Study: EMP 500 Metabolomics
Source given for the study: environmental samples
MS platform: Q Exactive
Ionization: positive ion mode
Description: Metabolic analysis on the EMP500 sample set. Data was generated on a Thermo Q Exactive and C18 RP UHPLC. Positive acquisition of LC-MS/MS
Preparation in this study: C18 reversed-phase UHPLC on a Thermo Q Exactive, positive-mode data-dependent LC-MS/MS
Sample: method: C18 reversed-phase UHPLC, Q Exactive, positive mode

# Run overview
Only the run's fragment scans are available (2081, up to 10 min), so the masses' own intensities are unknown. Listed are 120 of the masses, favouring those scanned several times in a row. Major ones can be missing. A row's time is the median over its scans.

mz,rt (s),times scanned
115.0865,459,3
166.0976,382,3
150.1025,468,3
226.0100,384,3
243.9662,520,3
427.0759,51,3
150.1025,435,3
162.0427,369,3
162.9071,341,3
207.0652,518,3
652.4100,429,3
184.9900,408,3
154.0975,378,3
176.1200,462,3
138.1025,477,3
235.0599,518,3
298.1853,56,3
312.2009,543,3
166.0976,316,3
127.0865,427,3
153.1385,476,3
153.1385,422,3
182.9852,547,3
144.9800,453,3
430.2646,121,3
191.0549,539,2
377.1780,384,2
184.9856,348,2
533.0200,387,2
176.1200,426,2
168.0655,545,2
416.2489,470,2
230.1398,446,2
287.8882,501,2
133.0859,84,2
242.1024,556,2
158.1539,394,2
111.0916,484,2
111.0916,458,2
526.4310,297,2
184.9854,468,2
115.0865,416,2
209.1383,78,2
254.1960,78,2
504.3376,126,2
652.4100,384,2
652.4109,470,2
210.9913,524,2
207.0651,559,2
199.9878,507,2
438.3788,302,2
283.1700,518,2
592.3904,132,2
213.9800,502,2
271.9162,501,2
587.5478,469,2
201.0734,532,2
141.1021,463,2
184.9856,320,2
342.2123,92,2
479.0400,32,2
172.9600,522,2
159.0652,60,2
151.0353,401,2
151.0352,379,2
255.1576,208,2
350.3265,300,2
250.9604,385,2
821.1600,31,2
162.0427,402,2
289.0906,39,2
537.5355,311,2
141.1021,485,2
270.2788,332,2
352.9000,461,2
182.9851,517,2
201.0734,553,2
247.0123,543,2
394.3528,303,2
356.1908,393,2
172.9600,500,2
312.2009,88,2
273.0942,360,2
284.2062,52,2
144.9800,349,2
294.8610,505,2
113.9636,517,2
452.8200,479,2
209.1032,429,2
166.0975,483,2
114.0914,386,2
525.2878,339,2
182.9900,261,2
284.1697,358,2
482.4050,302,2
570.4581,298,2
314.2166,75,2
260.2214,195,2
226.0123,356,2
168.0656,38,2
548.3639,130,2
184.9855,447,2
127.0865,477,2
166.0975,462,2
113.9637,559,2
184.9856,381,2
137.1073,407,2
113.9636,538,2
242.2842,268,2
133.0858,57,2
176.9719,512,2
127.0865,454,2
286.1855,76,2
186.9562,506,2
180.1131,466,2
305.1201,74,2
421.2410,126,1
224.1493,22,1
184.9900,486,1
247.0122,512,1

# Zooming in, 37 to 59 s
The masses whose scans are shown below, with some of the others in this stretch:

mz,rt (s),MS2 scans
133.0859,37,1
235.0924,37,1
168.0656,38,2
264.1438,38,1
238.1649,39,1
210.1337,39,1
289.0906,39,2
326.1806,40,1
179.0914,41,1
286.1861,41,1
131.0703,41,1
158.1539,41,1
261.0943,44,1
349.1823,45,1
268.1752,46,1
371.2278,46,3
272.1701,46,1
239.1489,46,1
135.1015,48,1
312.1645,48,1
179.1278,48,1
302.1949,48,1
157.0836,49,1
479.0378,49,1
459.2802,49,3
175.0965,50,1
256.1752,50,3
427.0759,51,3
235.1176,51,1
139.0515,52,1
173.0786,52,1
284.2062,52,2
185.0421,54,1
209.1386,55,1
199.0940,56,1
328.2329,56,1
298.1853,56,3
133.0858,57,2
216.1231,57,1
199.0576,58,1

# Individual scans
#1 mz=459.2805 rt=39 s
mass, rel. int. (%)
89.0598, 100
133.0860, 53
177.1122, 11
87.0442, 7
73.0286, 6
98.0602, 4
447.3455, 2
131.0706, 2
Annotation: Tentatively decaethylene glycol, OCCOCCOCCOCCOCCOCCOCCOCCOCCOCCO (C20H42O11, [M+H]+). Confidence 0.67. Class: Organooxygen compounds.
Assigned peaks:
73.0286 C3H5O2+
87.0442 C4H7O2+
89.0598 C4H9O2+
177.1122 C8H17O4+
Structure candidates for C20H42O11 [M+H]+, most likely first:
decaethylene glycol, OCCOCCOCCOCCOCCOCCOCCOCCOCCOCCO, p=0.67
other, p=0.33

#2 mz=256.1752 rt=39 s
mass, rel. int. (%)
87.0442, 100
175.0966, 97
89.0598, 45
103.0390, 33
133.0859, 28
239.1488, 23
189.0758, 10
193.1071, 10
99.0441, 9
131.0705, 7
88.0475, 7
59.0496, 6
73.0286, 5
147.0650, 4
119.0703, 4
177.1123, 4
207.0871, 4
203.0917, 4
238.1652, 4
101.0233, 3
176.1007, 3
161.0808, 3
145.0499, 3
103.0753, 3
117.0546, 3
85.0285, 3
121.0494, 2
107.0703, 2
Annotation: Tentatively 2-[2-[2-(2,2-dimethoxyethoxy)ethoxy]ethoxy]ethanol, COC(COCCOCCOCCO)OC or a related isomer (C10H22O6, [M+NH4]+). Confidence 0.51.
Assigned peaks:
59.0496 C3H7O+
73.0286 C3H5O2+
87.0442 C4H7O2+
89.0598 C4H9O2+
99.0441 C5H7O2+
103.0390 C4H7O3+
119.0703 C5H11O3+
131.0705 C6H11O3+
175.0966 C8H15O4+
177.1123 C8H17O4+
193.1071 C8H17O5+
239.1488 C10H23O6+ (NH3 lost)
Structure candidates for C10H22O6 [M+NH4]+, most likely first:
2-[2-[2-(2,2-dimethoxyethoxy)ethoxy]ethoxy]ethanol, COC(COCCOCCOCCO)OC, p=0.46
pentaethylene glycol, OCCOCCOCCOCCOCCO, p=0.05
2-[2-(2,2-dimethoxyethoxy)ethoxy]-1,1-dimethoxyethane, COC(COCCOCC(OC)OC)OC, p=0.05
other, p=0.44

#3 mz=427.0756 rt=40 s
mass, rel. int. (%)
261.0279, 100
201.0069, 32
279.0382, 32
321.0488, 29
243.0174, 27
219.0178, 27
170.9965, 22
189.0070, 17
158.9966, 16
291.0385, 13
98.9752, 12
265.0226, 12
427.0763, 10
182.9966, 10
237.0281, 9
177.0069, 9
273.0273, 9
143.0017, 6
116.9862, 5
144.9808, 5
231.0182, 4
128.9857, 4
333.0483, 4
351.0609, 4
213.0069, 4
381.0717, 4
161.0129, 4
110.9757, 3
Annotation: Mass differences fit C6H10O5 to 265.0226. Tentative formulas, best first: C11H25O13P2+ 0.12.

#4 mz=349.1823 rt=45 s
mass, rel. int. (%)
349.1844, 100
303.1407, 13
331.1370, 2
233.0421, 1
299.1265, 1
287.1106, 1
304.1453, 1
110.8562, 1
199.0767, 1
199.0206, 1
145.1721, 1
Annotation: heptaethylene glycol, OCCOCCOCCOCCOCCOCCOCCO; C14H30O8, [M+Na]+. No standard was run. Confidence 0.91. Class: Organooxygen compounds. This ion alone may not settle the call.
Assigned peaks:
303.1407 C12H24NaO7+ (C2H6O lost)
349.1844 C14H30NaO8+ (precursor)

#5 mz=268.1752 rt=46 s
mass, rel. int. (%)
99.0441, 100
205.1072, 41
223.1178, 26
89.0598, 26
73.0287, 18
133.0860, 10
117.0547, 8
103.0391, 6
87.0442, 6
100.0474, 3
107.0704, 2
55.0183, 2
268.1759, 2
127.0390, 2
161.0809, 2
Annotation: C11H26NO6+; most likely C11H22O6 as [M+NH4]+. No structure assigned. Confidence 0.92.
Assigned peaks:
73.0287 C3H5O2+
87.0442 C4H7O2+
89.0598 C4H9O2+ (C7H17NO4 lost)
99.0441 C5H7O2+
103.0391 C4H7O3+
117.0547 C5H9O3+
205.1072 C9H17O5+
223.1178 C9H19O6+ (C2H7N lost)
268.1759 C11H26NO6+ (precursor)

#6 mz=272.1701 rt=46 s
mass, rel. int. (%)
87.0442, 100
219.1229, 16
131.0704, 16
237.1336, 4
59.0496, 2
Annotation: C10H26NO7+; most likely C10H22O7 as [M+NH4]+. No structure assigned. Confidence 0.83.
Assigned peaks:
87.0442 C4H7O2+
131.0704 C6H11O3+
219.1229 C10H19O5+ (2 H2O + NH3 lost)

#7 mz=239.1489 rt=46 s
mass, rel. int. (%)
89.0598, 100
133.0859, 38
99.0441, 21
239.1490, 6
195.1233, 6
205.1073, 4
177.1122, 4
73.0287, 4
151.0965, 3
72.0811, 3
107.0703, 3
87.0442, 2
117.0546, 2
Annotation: The ion is C10H23O6+. Confidence 1.00. Class: Organooxygen compounds. May be an in-source fragment.
Assigned peaks:
89.0598 C4H9O2+ (C6H14O4 lost)
99.0441 C5H7O2+
195.1233 C8H19O5+ (C2H4O lost)
239.1490 C10H23O6+ (precursor)

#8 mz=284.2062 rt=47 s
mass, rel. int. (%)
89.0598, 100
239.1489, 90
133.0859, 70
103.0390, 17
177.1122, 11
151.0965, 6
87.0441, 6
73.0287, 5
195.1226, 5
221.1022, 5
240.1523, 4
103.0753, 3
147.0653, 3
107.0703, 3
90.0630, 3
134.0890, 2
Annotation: C12H30NO6+; most likely C12H26O6 as [M+NH4]+. No structure assigned. Confidence 0.92. Class: Organooxygen compounds.
Assigned peaks:
73.0287 C3H5O2+
87.0441 C4H7O2+
89.0598 C4H9O2+
103.0390 C4H7O3+
151.0965 C6H15O4+ (C6H15NO2 lost)
195.1226 C8H19O5+ (C4H11NO lost)
239.1489 C10H23O6+ (C2H7N lost)
Structure candidates for C12H26O6 [M+NH4]+, most likely first:
3,6,9,12,15-Pentaoxaheptadecan-1-ol, CCOCCOCCOCCOCCOCCO, p=0.54
other, p=0.46

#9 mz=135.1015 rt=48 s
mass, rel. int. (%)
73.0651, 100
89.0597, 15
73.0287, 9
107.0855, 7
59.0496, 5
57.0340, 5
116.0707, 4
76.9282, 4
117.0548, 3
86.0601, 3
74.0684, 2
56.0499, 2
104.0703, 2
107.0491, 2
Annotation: Likely 2-(2-Ethoxyethoxy)ethanol, CCOCCOCCO (C6H14O3, [M+H]+). Confidence 0.78. Class: Organooxygen compounds.
Assigned peaks:
57.0340 C3H5O+
59.0496 C3H7O+ (C3H8O2 lost)
73.0287 C3H5O2+
73.0651 C4H9O+ (*CCOCC)
89.0597 C4H9O2+ (C2H6O lost)
Structure candidates for C6H14O3 [M+H]+, most likely first:
2-(2-Ethoxyethoxy)ethanol, CCOCCOCCO, p=0.78
other, p=0.22

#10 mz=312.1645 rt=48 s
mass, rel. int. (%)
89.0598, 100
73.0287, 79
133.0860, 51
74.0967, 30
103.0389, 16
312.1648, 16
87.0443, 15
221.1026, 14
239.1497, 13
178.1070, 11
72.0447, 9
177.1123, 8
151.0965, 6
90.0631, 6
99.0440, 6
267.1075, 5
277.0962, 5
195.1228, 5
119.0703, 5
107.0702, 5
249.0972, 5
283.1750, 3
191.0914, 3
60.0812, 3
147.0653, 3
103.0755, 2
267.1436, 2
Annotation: Tentative formulas, best first: C12H26NO8+ 0.77. If C12H26NO8+: assigned product ions: 267.1075 C10H19O8+, 249.0972 C10H17O7+, 239.1497 C10H23O6+, 221.1026 C9H17O6+, 195.1228 C8H19O5+, 178.1070 C7H16NO4+, 177.1123 C8H17O4+, 151.0965 C6H15O4+, 119.0703 C5H11O3+, 107.0702 C4H11O3+, 103.0389 C4H7O3+, 99.0440 C5H7O2+, 89.0598 C4H9O2+, 87.0443 C4H7O2+, 73.0287 C3H5O2+.

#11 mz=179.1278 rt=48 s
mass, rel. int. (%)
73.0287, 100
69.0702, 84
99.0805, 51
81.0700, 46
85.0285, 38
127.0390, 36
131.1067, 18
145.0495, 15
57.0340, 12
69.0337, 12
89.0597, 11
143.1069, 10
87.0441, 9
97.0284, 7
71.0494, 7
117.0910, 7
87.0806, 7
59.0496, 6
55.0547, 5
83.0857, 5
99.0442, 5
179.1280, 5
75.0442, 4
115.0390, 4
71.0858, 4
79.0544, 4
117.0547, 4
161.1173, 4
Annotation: Ion C8H19O4+; neutral C8H18O4, RDBE 0; structure open.
Assigned peaks:
55.0547 C4H7+
57.0340 C3H5O+
59.0496 C3H7O+ (C5H12O3 lost)
69.0337 C4H5O+
69.0702 C5H9+
71.0494 C4H7O+
71.0858 C5H11+ (C3H8O4 lost)
73.0287 C3H5O2+
75.0442 C3H7O2+ (C5H12O2 lost)
81.0700 C6H9+
83.0857 C6H11+
85.0285 C4H5O2+
87.0441 C4H7O2+
87.0806 C5H11O+ (C3H8O3 lost)
89.0597 C4H9O2+ (C4H10O2 lost)
99.0442 C5H7O2+
99.0805 C6H11O+
117.0910 C6H13O2+ (C2H6O2 lost)
131.1067 C7H15O2+ (CH4O2 lost)
143.1069 C8H15O2+ (2 H2O lost)
179.1280 C8H19O4+ (precursor)

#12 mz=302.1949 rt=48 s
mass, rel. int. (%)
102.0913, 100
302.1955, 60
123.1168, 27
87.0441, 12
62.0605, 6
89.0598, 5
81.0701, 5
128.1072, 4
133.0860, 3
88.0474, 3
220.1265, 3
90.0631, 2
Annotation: Tentatively CC1(C)CC(OC(=O)CCC(=O)O)CC(C)(C)N1CCO (C15H27NO5, [M+H]+). Confidence 0.63.
Assigned peaks:
62.0605 C2H8NO+
81.0701 C6H9+
87.0441 C4H7O2+
89.0598 C4H9O2+
102.0913 C5H12NO+
123.1168 C9H15+ (C6H13NO5 lost)
302.1955 C15H28NO5+ (precursor)
Structure candidates for C15H27NO5 [M+H]+, most likely first:
CC1(C)CC(OC(=O)CCC(=O)O)CC(C)(C)N1CCO, p=0.63
CC1(C)CC(O)CC(C)(C)N1CCOC(=O)CCC(=O)O, p=0.05
CCON1C(C)(C)CC(OC(=O)CCC(=O)O)CC1(C)C, p=0.04
CC(O)N1C(C)(C)CC(OC(=O)CCC(=O)O)CC1(C)C, p=0.03
other, p=0.25

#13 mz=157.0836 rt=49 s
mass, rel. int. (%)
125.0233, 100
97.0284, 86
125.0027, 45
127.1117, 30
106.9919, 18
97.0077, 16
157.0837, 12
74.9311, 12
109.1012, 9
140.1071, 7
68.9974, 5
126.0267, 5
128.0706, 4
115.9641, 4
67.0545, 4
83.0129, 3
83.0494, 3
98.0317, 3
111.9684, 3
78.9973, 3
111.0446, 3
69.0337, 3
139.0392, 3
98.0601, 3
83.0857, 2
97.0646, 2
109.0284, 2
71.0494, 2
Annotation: Appears at about the same time as scan 9, and together they fit one molecule, C6H14O3, as [M+H]+ there and [M+Na]+ here. That would make the ion C6H14NaO3+.

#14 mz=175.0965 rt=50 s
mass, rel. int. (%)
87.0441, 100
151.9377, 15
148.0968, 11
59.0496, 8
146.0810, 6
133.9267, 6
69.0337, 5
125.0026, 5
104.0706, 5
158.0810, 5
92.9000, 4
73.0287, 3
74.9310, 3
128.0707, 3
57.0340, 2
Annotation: C8H15O4+; most likely C8H14O4 as [M+H]+. No structure assigned. Confidence 0.75.
Assigned peaks:
59.0496 C3H7O+ (C5H8O3 lost)
69.0337 C4H5O+ (C4H10O3 lost)
87.0441 C4H7O2+ (C4H8O2 lost)
Structure candidates for C8H14O4 [M+H]+, most likely first:
Fructone, CCOC(=O)CC1(C)OCCO1, p=0.35
propyl 1,4-dioxane-2-carboxylate, CCCOC(=O)C1COCCO1, p=0.13
propan-2-yl 1,4-dioxane-2-carboxylate, CC(C)OC(=O)C1COCCO1, p=0.04
other, p=0.48

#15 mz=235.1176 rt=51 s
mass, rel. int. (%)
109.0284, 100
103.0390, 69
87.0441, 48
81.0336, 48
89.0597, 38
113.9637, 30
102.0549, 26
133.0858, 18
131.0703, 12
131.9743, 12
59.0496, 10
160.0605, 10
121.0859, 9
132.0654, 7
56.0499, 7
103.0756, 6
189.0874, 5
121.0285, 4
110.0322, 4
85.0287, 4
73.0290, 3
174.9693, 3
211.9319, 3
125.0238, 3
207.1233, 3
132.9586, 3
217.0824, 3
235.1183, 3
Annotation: Ion formula probably C10H19O6+. Confidence 0.77.
Assigned peaks:
59.0496 C3H7O+ (C7H12O5 lost)
81.0336 C5H5O+
87.0441 C4H7O2+ (C6H12O4 lost)
89.0597 C4H9O2+ (C6H10O4 lost)
103.0390 C4H7O3+ (C6H12O3 lost)
103.0756 C5H11O2+ (C5H8O4 lost)
109.0284 C6H5O2+
121.0285 C7H5O2+
121.0859 C5H13O3+ (C5H6O3 lost)
131.0703 C6H11O3+ (C4H8O3 lost)
235.1183 C10H19O6+ (precursor)
Structure candidates, most likely first:
O=C1COCCOCCOCCOCCO1 as [M+H]+ (in silico), p=0.11
O=C(CO)OCCOCCOCCOCCO as [M+H-H2O]+, p=0.03
other, p=0.86

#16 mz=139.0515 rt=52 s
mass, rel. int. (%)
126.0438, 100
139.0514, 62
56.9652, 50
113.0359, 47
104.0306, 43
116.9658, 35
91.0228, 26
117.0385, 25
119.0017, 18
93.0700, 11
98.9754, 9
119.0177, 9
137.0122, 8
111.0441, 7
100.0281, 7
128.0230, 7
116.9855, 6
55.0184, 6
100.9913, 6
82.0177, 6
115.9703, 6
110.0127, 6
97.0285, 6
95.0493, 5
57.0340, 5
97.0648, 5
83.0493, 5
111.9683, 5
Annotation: Small ions: 111.0441 C6H7O2+, 97.0285 C5H5O2+, 55.0184 C3H3O+.

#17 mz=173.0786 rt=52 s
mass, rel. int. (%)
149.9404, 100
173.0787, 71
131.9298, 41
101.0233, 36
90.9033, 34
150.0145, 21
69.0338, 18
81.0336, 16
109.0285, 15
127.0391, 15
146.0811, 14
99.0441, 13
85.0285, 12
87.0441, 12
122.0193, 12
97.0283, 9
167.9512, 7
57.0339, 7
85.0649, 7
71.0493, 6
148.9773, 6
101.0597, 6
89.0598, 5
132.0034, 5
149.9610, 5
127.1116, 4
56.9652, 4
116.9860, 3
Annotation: Ion formula probably C6H14NaO4+. Some main peaks are unassigned, so the spectrum may be mixed.

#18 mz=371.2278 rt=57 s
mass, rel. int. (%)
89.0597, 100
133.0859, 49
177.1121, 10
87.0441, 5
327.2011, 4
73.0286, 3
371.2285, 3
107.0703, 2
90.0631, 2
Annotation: Likely Octaethylene glycol, OCCOCCOCCOCCOCCOCCOCCOCCO (C16H34O9, [M+H]+). Confidence 0.73. Class: Organooxygen compounds.
Assigned peaks:
87.0441 C4H7O2+
89.0597 C4H9O2+ (*CCOCCO)
177.1121 C8H17O4+ (*CCOCCOCCOCCO)
327.2011 C14H31O8+ (C2H4O lost)
371.2285 C16H35O9+ (precursor)
Structure candidates for C16H34O9 [M+H]+, most likely first:
Octaethylene glycol, OCCOCCOCCOCCOCCOCCOCCOCCO, p=0.73
other, p=0.27

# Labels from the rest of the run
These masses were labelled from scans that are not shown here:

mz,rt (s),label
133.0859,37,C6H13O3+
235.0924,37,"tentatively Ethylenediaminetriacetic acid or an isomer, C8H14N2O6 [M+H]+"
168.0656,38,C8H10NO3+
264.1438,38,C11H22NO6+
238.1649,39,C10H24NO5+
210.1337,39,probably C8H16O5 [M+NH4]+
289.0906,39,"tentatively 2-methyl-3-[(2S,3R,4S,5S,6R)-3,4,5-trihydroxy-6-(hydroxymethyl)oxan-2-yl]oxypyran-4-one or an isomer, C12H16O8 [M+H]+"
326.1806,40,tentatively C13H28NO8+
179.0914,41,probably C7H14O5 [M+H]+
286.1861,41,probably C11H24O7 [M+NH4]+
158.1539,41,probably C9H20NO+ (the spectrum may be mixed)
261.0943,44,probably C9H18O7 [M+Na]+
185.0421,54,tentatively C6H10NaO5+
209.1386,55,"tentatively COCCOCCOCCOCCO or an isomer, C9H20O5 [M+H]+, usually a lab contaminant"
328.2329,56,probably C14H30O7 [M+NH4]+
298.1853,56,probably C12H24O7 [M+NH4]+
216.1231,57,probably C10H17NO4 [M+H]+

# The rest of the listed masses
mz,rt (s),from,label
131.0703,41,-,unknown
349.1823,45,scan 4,"likely heptaethylene glycol, C14H30O8 [M+Na]+, usually a lab contaminant"
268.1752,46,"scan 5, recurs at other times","probably C11H22O6 [M+NH4]+ (perhaps background, or a peak's tail)"
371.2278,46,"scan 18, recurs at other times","likely Octaethylene glycol, C16H34O9 [M+H]+, usually a lab contaminant (perhaps background, or a peak's tail)"
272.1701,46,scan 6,probably C10H22O7 [M+NH4]+
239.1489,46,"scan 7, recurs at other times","C10H23O6+ (perhaps background, or a peak's tail)"
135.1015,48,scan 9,"likely 2-(2-Ethoxyethoxy)ethanol, C6H14O3 [M+H]+, usually a lab contaminant"
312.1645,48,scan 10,unknown
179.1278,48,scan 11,C8H19O4+
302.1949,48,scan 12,"tentatively CC1(C)CC(OC(=O)CCC(=O)O)CC(C)(C)N1CCO, C15H27NO5 [M+H]+, usually a lab contaminant"
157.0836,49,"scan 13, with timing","probably [M+Na]+ of the molecule that gives 135.1015 (likely 2-(2-Ethoxyethoxy)ethanol), usually a lab contaminant"
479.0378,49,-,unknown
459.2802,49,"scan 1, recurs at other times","tentatively decaethylene glycol, C20H42O11 [M+H]+, usually a lab contaminant (perhaps background, or a peak's tail)"
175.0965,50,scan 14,probably C8H14O4 [M+H]+
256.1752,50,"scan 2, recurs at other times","tentatively 2-[2-[2-(2,2-dimethoxyethoxy)ethoxy]ethoxy]ethanol or an isomer, C10H22O6 [M+NH4]+, usually a lab contaminant (perhaps background, or a peak's tail)"
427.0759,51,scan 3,unknown
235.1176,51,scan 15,tentatively C10H19O6+
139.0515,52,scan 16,unknown
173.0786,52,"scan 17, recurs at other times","tentatively C6H14NaO4+ (the spectrum may be mixed) (perhaps background, or a peak's tail)"
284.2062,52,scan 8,probably C12H26O6 [M+NH4]+
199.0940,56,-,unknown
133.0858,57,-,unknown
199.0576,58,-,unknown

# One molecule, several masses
- At 48 s, 2 masses probably come from one molecule, likely 2-(2-Ethoxyethoxy)ethanol (C6H14O3), usually a lab contaminant: 135.1015 [M+H]+ and 157.0836 [M+Na]+.